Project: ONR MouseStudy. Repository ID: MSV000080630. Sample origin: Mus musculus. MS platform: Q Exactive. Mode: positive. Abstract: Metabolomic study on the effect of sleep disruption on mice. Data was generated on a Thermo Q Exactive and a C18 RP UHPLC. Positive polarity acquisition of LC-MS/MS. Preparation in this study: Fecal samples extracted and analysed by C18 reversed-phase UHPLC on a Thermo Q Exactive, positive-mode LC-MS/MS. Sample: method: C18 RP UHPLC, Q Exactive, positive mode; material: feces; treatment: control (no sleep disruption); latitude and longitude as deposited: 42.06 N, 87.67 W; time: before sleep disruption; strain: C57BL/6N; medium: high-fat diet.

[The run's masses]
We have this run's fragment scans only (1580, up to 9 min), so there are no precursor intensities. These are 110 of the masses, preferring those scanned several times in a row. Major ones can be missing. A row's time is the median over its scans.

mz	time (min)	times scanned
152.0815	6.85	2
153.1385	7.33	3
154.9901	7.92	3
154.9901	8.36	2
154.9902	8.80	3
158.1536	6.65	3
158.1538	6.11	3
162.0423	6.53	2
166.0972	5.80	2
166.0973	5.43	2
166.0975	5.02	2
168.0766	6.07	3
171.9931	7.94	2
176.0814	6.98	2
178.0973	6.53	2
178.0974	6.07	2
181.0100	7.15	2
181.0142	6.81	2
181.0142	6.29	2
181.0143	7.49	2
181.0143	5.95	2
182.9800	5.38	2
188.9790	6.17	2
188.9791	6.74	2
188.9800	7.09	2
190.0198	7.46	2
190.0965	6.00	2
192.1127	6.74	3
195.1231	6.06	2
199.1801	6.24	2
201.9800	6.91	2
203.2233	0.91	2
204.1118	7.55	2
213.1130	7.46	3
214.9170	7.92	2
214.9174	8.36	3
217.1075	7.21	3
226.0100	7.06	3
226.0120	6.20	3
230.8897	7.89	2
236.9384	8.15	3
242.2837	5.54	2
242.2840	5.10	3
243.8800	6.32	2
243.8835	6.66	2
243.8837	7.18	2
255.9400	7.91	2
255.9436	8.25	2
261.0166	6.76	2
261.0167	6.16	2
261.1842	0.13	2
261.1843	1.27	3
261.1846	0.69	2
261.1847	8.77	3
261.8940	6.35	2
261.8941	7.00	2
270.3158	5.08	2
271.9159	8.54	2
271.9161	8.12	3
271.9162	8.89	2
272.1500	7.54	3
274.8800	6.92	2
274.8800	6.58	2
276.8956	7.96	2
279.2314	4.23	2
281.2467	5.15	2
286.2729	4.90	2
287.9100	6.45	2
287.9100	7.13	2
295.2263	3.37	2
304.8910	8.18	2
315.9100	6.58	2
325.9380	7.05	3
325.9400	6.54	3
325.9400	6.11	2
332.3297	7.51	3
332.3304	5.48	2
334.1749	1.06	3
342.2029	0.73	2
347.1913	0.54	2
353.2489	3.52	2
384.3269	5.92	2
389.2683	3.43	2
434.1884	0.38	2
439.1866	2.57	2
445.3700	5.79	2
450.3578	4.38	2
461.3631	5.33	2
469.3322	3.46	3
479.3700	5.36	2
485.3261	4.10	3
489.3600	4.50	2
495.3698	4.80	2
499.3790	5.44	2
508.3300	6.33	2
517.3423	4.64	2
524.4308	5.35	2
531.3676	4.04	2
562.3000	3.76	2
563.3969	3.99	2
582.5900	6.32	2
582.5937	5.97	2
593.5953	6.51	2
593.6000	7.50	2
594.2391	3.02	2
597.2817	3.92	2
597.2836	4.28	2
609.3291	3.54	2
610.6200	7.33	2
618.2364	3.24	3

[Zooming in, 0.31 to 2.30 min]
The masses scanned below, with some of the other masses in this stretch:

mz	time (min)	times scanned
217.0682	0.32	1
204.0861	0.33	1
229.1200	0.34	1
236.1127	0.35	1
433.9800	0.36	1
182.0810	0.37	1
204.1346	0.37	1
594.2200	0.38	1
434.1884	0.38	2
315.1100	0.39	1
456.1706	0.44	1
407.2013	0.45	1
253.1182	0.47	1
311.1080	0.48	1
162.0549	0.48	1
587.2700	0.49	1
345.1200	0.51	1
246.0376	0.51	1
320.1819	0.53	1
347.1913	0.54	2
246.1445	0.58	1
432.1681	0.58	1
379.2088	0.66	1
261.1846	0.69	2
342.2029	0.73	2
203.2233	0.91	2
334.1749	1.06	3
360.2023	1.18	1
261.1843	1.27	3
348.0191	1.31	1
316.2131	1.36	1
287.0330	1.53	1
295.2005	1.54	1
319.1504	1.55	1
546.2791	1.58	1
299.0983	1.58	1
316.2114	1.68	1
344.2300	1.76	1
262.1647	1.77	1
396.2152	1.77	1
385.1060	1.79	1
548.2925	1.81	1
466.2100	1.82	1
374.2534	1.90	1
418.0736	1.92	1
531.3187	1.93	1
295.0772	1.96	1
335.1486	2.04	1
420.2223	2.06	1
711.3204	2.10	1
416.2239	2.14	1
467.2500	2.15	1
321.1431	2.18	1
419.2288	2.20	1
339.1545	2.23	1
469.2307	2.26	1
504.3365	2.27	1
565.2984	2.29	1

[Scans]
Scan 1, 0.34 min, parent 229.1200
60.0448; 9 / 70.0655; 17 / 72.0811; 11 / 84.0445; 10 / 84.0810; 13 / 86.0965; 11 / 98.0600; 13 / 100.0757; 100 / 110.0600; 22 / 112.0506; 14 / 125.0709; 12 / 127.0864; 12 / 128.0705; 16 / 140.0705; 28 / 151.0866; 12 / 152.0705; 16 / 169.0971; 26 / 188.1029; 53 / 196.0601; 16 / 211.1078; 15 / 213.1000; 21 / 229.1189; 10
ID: Fragments with one fitting formula: 86.0965 C5H12N+, 84.0810 C5H10N+, 84.0445 C4H6NO+, 72.0811 C4H10N+, 70.0655 C4H8N+, 60.0448 C2H6NO+.

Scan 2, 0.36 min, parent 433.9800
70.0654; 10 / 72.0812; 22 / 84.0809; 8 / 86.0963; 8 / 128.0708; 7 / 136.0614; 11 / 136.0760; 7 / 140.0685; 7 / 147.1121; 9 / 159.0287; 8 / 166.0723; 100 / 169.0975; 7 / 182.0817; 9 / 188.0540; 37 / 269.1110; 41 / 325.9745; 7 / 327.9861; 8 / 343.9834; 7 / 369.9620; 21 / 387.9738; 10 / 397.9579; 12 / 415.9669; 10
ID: Neutral losses: 2 H2O to 397.9579. Fragments with one fitting formula: 147.1121 C6H15N2O2+, 136.0760 C8H10NO+, 86.0963 C5H12N+, 84.0809 C5H10N+, 72.0812 C4H10N+, 70.0654 C4H8N+.

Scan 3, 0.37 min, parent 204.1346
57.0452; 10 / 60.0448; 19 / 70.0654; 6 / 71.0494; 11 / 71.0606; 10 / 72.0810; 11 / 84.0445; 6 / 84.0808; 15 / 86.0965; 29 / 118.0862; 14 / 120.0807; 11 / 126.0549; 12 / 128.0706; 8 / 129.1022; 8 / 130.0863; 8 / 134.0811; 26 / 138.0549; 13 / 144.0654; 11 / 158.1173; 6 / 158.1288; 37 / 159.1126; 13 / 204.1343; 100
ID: Ion C8H18N3O3+, likely [M+H]+ of C8H17N3O3; structure open. Confidence 0.94.
Fragment ions: 204.1343 C8H18N3O3+ precursor | 159.1126 C7H15N2O2+ (loss of CH3NO) | 158.1288 C7H16N3O+ (loss of CH2O2) | 144.0654 C6H10NO3+ (loss of C2H8N2) | 134.0811 C5H12NO3+ (loss of C3H6N2) | 130.0863 C6H12NO2+ (loss of C2H6N2O) | 129.1022 C6H13N2O+ (loss of C2H5NO2) | 128.0706 C6H10NO2+ (loss of C2H8N2O) | 126.0549 C6H8NO2+ | 118.0862 C5H12NO2+ (loss of C3H6N2O) | 86.0965 C5H12N+ (loss of C3H6N2O3) | 84.0808 C5H10N+ (loss of C3H8N2O3) | 84.0445 C4H6NO+ (loss of C4H12N2O2) | 72.0810 C4H10N+ (loss of C4H8N2O3) | 71.0606 C3H7N2+ (loss of C5H11NO3) | 71.0494 C4H7O+ (loss of C4H11N3O2) | 70.0654 C4H8N+ (loss of C4H10N2O3) | 60.0448 C2H6NO+ (loss of C6H12N2O2) | 57.0452 C2H5N2+ (loss of C6H13NO3)
Structure candidates for C8H17N3O3 [M+H]+, most likely first: CN=C(NC)NCCCC(O)C(=O)O (in silico), p=20% | something else, p=80%

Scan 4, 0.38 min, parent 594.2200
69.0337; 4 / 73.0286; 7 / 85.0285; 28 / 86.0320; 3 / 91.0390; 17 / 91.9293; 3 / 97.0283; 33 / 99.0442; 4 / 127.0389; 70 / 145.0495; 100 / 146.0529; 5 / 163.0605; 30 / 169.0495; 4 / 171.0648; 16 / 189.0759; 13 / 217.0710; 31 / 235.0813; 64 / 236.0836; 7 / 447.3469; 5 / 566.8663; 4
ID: Fragments with one fitting formula: 91.0390 C3H7O3+, 85.0285 C4H5O2+, 73.0286 C3H5O2+.

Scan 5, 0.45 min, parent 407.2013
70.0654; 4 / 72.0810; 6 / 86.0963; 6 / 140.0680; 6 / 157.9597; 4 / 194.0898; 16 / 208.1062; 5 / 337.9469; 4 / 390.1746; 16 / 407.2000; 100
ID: Ion C16H28N6NaO5+, likely [M+Na]+ of C16H28N6O5; structure open. Confidence 0.90.
Fragment ions: 407.2000 C16H28N6NaO5+ precursor | 390.1746 C16H25N5NaO5+ (loss of NH3) | 208.1062 C8H15N3NaO2+ (loss of C8H13N3O3) | 194.0898 C7H13N3NaO2+ | 140.0680 C5H11NNaO2+ | 86.0963 C5H12N+ | 72.0810 C4H10N+ | 70.0654 C4H8N+

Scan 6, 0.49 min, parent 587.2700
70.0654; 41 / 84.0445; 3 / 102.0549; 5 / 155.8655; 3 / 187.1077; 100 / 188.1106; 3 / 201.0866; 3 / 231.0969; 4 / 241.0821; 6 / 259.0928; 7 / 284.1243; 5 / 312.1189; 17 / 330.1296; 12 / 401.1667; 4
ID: Ion C24H39N6O11+, likely [M+H]+ of C24H38N6O11; structure open. Confidence 0.92.
Fragment ions: 401.1667 C16H25N4O8+ (loss of C8H14N2O3) | 330.1296 C13H20N3O7+ | 312.1189 C13H18N3O6+ | 284.1243 C12H18N3O5+ | 231.0969 C9H15N2O5+ | 187.1077 C8H15N2O3+ | 102.0549 C4H8NO2+ | 70.0654 C4H8N+
Structure candidates for C24H38N6O11 [M+H]+, most likely first: CC(NC(=O)C1CCCN1C(=O)C(C)NC(=O)C(C)NC(=O)C(CCC(=O)O)NC(=O)C(N)CCC(=O)O)C(=O)O (in silico), p=20% | something else, p=80%

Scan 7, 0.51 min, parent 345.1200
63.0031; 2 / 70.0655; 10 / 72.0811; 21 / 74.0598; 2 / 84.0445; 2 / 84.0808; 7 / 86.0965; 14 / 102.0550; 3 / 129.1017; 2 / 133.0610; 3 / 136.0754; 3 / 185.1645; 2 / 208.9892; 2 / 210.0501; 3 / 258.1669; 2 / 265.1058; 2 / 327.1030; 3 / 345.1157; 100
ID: Fragments with one fitting formula: 102.0550 C4H8NO2+, 86.0965 C5H12N+, 84.0808 C5H10N+, 84.0445 C4H6NO+, 74.0598 C3H8NO+, 72.0811 C4H10N+, 70.0655 C4H8N+. Ranked ion formulas (unconfirmed): C14H22N2O6P+ 0.22; C16H17N4O5+ 0.11.

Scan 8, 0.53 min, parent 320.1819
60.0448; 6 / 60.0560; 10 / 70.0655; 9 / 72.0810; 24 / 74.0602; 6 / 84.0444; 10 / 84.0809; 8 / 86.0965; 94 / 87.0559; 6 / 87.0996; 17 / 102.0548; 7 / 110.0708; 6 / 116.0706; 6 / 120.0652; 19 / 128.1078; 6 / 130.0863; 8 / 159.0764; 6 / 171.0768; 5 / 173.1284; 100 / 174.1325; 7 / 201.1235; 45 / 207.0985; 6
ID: Ion C13H26N3O6+, likely [M+H]+ of C13H25N3O6; structure open. Confidence 0.97.
Fragment ions: 207.0985 C7H15N2O5+ (loss of C6H11NO) | 201.1235 C9H17N2O3+ (loss of C4H9NO3) | 173.1284 C8H17N2O2+ (loss of C5H9NO4) | 171.0768 C7H11N2O3+ (loss of C6H15NO3) | 159.0764 C6H11N2O3+ (loss of C7H15NO3) | 130.0863 C6H12NO2+ (loss of C7H14N2O4) | 128.1078 C7H14NO+ (loss of C6H12N2O5) | 120.0652 C4H10NO3+ | 116.0706 C5H10NO2+ | 110.0708 C5H8N3+ | 102.0548 C4H8NO2+ | 87.0559 C3H7N2O+ | 86.0965 C5H12N+ | 84.0809 C5H10N+ | 84.0444 C4H6NO+ | 74.0602 C3H8NO+ | 72.0810 C4H10N+ | 70.0655 C4H8N+ | 60.0448 C2H6NO+

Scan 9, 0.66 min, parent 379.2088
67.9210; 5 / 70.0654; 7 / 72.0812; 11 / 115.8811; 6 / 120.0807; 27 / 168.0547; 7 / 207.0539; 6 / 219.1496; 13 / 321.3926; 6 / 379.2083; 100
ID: Fragments with one fitting formula: 120.0807 C8H10N+, 72.0812 C4H10N+, 70.0654 C4H8N+.

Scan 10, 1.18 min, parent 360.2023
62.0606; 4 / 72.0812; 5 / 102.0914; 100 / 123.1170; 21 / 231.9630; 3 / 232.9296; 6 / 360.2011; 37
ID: Ion C17H30NO7+, likely [M+H]+ of C17H29NO7; structure open. Confidence 0.90.
Fragment ions: 360.2011 C17H30NO7+ precursor | 123.1170 C9H15+ | 102.0914 C5H12NO+ | 72.0812 C4H10N+
Structure candidates for C17H29NO7 [M+H]+, most likely first: CC1(C)CC(OC(=O)CC(CC(=O)O)C(=O)O)CC(C)(C)N1CCO (in silico), p=13% | something else, p=87%

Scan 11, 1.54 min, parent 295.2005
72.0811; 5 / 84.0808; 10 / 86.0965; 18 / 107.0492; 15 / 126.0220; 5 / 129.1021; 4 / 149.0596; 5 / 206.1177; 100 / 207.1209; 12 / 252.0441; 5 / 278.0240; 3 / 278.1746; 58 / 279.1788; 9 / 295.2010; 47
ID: Ion formula C16H27N2O3+; adduct and structure open. Confidence 0.99.
Fragment ions: 295.2010 C16H27N2O3+ precursor | 278.1746 C16H24NO3+ (loss of NH3) | 206.1177 C12H16NO2+ (loss of C4H11NO) | 149.0596 C9H9O2+ (loss of C7H18N2O) | 129.1021 C6H13N2O+ (loss of C10H14O2) | 107.0492 C7H7O+ (loss of C9H20N2O2) | 86.0965 C5H12N+ | 84.0808 C5H10N+ | 72.0811 C4H10N+

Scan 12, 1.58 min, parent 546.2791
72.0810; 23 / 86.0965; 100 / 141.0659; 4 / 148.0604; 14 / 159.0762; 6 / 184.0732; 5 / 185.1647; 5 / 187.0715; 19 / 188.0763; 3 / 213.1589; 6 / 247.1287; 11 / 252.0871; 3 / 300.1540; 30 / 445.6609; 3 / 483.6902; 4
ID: Ion C23H40N5O10+, likely [M+H]+ of C23H39N5O10; structure open. Confidence 0.95.
Fragment ions: 300.1540 C13H22N3O5+ | 247.1287 C10H19N2O5+ | 213.1589 C11H21N2O2+ | 187.0715 C7H11N2O4+ | 185.1647 C10H21N2O+ | 159.0762 C6H11N2O3+ | 148.0604 C5H10NO4+ | 86.0965 C5H12N+ | 72.0810 C4H10N+
Structure candidates for C23H39N5O10 [M+H]+, most likely first: CCC(C)C(NC(=O)C(CCC(=O)O)NC(=O)CN)C(=O)NC(C(=O)NC(CCC(=O)O)C(=O)O)C(C)C (in silico), p=13% | something else, p=87%

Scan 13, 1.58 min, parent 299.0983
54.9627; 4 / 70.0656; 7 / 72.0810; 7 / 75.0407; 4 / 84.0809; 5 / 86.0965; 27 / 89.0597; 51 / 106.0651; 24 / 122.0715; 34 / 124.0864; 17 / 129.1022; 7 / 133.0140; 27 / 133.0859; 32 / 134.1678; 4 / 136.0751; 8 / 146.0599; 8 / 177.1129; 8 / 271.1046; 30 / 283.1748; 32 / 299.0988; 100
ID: Ion formula probably C14H16N2NaO4+. This ion alone may not settle the call. Confidence 0.54.
Fragment ions: 299.0988 C14H16N2NaO4+ precursor | 271.1046 C13H16N2NaO3+ (loss of CO) | 146.0599 C9H8NO+ (loss of C5H8NNaO3) | 136.0751 C8H10NO+ (loss of C6H6NNaO3) | 133.0140 C5H4NNaO2+• | 129.1022 C6H13N2O+ (loss of C8H3NaO3) | 106.0651 C7H8N+ (loss of C7H8NNaO4) | 86.0965 C5H12N+ | 84.0809 C5H10N+ | 72.0810 C4H10N+ | 70.0656 C4H8N+

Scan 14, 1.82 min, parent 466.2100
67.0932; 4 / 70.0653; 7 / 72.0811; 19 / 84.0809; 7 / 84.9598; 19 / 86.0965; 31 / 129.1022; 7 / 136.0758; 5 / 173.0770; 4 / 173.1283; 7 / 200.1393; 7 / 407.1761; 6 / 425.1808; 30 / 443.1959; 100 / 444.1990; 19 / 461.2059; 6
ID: Fragments with one fitting formula: 86.0965 C5H12N+, 84.0809 C5H10N+, 72.0811 C4H10N+, 70.0653 C4H8N+.

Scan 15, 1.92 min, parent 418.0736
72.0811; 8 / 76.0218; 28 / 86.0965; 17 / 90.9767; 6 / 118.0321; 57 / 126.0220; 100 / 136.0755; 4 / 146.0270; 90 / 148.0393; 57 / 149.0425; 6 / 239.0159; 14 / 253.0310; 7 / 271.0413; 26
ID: Ion formula probably C15H20N3O7S2+. Confidence 0.52.
Fragment ions: 271.0413 C7H15N2O5S2+ (loss of C8H5NO2) | 253.0310 C7H13N2O4S2+ (loss of C8H7NO3) | 148.0393 C8H6NO2+ | 146.0270 C5H8NO2S+ | 126.0220 C2H8NO3S+ | 118.0321 C4H8NOS+ | 86.0965 C5H12N+ | 76.0218 C2H6NS+ | 72.0811 C4H10N+

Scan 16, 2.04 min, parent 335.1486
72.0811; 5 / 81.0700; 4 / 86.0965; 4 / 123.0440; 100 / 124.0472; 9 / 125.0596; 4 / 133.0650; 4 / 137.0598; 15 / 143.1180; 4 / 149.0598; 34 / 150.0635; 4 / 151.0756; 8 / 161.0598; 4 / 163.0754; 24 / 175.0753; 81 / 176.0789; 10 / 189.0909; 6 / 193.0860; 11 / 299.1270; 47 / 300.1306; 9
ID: Ion C18H23O6+, likely [M+H]+ of C18H22O6; structure open. Confidence 0.95.
Fragment ions: 299.1270 C18H19O4+ (loss of 2 H2O) | 193.0860 C11H13O3+ (loss of C7H10O3) | 189.0909 C12H13O2+ (loss of C6H10O4) | 175.0753 C11H11O2+ (loss of C7H12O4) | 163.0754 C10H11O2+ (loss of C8H12O4) | 151.0756 C9H11O2+ (loss of C9H12O4) | 149.0598 C9H9O2+ (loss of C9H14O4) | 137.0598 C8H9O2+ (loss of C10H14O4) | 125.0596 C7H9O2+ | 123.0440 C7H7O2+

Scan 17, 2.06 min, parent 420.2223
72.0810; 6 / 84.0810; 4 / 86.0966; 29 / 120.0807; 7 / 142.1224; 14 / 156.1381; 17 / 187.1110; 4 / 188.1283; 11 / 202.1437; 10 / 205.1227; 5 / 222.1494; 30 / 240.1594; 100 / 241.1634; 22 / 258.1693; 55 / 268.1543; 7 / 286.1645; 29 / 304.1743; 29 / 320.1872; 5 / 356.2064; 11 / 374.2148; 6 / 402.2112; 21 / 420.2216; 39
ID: Formula only (level 4): C19H33NO9, [M+H]+.
Fragment ions: 420.2216 C19H34NO9+ precursor | 402.2112 C19H32NO8+ (loss of H2O) | 356.2064 C18H30NO6+ (loss of CH2O2 + H2O) | 320.1872 C18H26NO4+ | 304.1743 C14H26NO6+ (loss of C5H8O3) | 286.1645 C14H24NO5+ (loss of C5H10O4) | 268.1543 C14H22NO4+ (loss of C5H12O5) | 258.1693 C13H24NO4+ (loss of C6H10O5) | 240.1594 C13H22NO3+ (loss of C6H12O6) | 222.1494 C13H20NO2+ (loss of C6H14O7) | 205.1227 C13H17O2+ | 202.1437 C10H20NO3+ | 188.1283 C9H18NO3+ | 187.1110 C13H15O+ | 156.1381 C9H18NO+ | 142.1224 C8H16NO+ | 120.0807 C8H10N+ | 86.0966 C5H12N+ | 84.0810 C5H10N+ | 72.0810 C4H10N+

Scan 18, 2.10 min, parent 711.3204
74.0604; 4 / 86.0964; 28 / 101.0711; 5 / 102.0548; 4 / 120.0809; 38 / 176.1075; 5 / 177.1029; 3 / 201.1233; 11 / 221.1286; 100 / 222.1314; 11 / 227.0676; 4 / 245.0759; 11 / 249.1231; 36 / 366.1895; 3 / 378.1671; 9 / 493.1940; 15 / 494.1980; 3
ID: Ion C31H47N6O13+, likely [M+H]+ of C31H46N6O13; structure open. Confidence 0.95.
Fragment ions: 378.1671 C18H24N3O6+ | 249.1231 C13H17N2O3+ | 245.0759 C9H13N2O6+ | 221.1286 C12H17N2O2+ | 201.1233 C9H17N2O3+ | 176.1075 C11H14NO+ | 120.0809 C8H10N+ | 102.0548 C4H8NO2+ | 101.0711 C4H9N2O+ | 86.0964 C5H12N+

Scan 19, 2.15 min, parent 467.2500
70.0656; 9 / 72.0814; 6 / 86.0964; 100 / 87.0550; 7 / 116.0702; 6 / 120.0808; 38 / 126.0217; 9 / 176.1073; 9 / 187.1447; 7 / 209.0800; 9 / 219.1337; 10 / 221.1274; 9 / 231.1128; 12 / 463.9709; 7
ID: Ion C22H35N4O7+, likely [M+H]+ of C22H34N4O7; structure open. Confidence 0.96.
Fragment ions: 231.1128 C13H15N2O2+ | 221.1274 C12H17N2O2+ | 219.1337 C9H19N2O4+ | 209.0800 C11H13O4+ | 187.1447 C9H19N2O2+ | 176.1073 C11H14NO+ | 120.0808 C8H10N+ | 116.0702 C5H10NO2+ | 87.0550 C3H7N2O+ | 86.0964 C5H12N+ | 72.0814 C4H10N+ | 70.0656 C4H8N+
Structure candidates for C22H34N4O7 [M+H]+, most likely first: CCC(C)C(NC(=O)C(NC(=O)C(N)Cc1ccccc1)C(C)O)C(=O)NC(CO)C(=O)O (in silico), p=15% | something else, p=85%

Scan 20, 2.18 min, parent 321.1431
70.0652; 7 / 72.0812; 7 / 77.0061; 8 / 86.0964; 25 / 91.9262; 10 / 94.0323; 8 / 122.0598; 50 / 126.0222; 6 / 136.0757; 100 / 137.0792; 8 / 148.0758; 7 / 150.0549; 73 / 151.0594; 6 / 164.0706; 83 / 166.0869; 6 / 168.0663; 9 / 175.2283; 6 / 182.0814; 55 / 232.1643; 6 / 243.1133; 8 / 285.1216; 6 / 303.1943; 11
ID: Ion formula probably C16H21N2O5+. This spectrum alone may not be enough to confirm it. Confidence 0.57.
Fragment ions: 285.1216 C16H17N2O3+ (loss of 2 H2O) | 243.1133 C14H15N2O2+ (loss of C2H6O3) | 182.0814 C9H12NO3+ (loss of C7H9NO2) | 168.0663 C8H10NO3+ (loss of C8H11NO2) | 166.0869 C9H12NO2+ (loss of C7H9NO3) | 164.0706 C9H10NO2+ (loss of C7H11NO3) | 150.0549 C8H8NO2+ (loss of C8H13NO3) | 148.0758 C9H10NO+ (loss of C7H11NO4) | 136.0757 C8H10NO+ (loss of C8H11NO4) | 122.0598 C7H8NO+ (loss of C9H13NO4) | 86.0964 C5H12N+ | 72.0812 C4H10N+ | 70.0652 C4H8N+

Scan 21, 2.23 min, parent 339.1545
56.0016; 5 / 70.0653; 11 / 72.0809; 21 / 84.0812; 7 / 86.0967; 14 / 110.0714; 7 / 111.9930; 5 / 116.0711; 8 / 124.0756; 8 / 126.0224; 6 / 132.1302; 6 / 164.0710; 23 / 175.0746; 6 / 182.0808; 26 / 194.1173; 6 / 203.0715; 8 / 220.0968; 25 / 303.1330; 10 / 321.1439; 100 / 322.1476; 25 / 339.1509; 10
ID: Neutral losses: H2O to 321.1439. Ranked ion formulas (unconfirmed): C16H23N2O6+ 0.82. The first would be C16H22N2O6 as [M+H]+. Assuming C16H23N2O6+: fragments: 321.1439 C16H21N2O5+, 303.1330 C16H19N2O4+, 220.0968 C12H14NO3+, 203.0715 C12H11O3+, 194.1173 C11H16NO2+, 182.0808 C9H12NO3+, 175.0746 C11H11O2+, 164.0710 C9H10NO2+, 124.0756 C7H10NO+, 116.0711 C5H10NO2+, 86.0967 C5H12N+, 84.0812 C5H10N+, 72.0809 C4H10N+, 70.0653 C4H8N+.

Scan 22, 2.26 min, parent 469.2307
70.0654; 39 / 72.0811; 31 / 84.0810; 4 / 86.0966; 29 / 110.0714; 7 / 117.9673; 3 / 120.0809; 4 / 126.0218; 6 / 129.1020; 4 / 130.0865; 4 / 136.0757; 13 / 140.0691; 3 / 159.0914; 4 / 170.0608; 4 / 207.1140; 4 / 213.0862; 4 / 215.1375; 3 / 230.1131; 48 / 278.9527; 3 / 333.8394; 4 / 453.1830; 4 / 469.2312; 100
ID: Fragments with one fitting formula: 159.0914 C10H11N2+, 130.0865 C6H12NO2+, 120.0809 C8H10N+, 86.0966 C5H12N+, 84.0810 C5H10N+, 72.0811 C4H10N+, 70.0654 C4H8N+.

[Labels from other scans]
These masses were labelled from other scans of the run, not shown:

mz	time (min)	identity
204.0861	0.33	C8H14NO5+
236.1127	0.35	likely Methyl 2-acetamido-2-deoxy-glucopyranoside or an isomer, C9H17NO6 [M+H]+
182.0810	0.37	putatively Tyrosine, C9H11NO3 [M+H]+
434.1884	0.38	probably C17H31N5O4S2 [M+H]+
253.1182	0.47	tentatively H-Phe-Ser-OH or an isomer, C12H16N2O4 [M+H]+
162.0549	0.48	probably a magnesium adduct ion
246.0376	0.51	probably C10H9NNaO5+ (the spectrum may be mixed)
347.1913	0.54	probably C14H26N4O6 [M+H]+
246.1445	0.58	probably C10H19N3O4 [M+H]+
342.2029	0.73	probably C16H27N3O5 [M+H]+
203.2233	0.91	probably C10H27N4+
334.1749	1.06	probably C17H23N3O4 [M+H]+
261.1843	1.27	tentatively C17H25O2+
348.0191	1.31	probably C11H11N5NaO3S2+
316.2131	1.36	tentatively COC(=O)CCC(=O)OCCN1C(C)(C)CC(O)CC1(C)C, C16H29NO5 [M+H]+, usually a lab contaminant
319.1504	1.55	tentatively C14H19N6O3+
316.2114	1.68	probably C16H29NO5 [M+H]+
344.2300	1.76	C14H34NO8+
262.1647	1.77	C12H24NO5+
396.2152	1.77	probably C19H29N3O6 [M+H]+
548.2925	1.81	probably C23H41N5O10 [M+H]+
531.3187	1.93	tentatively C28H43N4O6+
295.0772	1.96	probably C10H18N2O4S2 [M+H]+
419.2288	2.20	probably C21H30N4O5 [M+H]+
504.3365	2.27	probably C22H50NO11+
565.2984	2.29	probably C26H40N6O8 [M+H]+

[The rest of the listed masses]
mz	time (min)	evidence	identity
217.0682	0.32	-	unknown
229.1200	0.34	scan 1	unknown
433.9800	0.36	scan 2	unknown
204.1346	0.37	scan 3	probably C8H17N3O3 [M+H]+
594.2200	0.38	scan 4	unknown
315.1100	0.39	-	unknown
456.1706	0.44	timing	probably [M+Na]+ of the molecule that gives 434.1884 (C17H31N5O4S2)
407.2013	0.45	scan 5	probably C16H28N6O5 [M+Na]+
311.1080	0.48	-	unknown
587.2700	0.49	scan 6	probably C24H38N6O11 [M+H]+
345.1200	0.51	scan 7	unknown
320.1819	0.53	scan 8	probably C13H25N3O6 [M+H]+
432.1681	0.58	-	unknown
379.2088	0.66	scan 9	unknown
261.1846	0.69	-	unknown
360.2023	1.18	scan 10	probably C17H29NO7 [M+H]+
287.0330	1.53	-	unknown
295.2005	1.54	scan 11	C16H27N2O3+
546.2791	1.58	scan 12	probably C23H39N5O10 [M+H]+
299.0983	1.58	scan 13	tentatively C14H16N2NaO4+
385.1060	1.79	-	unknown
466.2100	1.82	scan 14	unknown
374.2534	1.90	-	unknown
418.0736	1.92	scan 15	tentatively C15H20N3O7S2+
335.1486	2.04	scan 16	probably C18H22O6 [M+H]+
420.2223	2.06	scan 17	probably C19H33NO9 [M+H]+
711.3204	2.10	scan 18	probably C31H46N6O13 [M+H]+
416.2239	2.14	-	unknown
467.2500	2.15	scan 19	probably C22H34N4O7 [M+H]+
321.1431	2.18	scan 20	tentatively C16H21N2O5+
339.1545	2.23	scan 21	unknown
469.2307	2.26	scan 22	unknown

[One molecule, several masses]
- At 0.38 min, 2 masses probably come from one molecule, C17H31N5O4S2: 434.1884 [M+H]+ and 456.1706 [M+Na]+.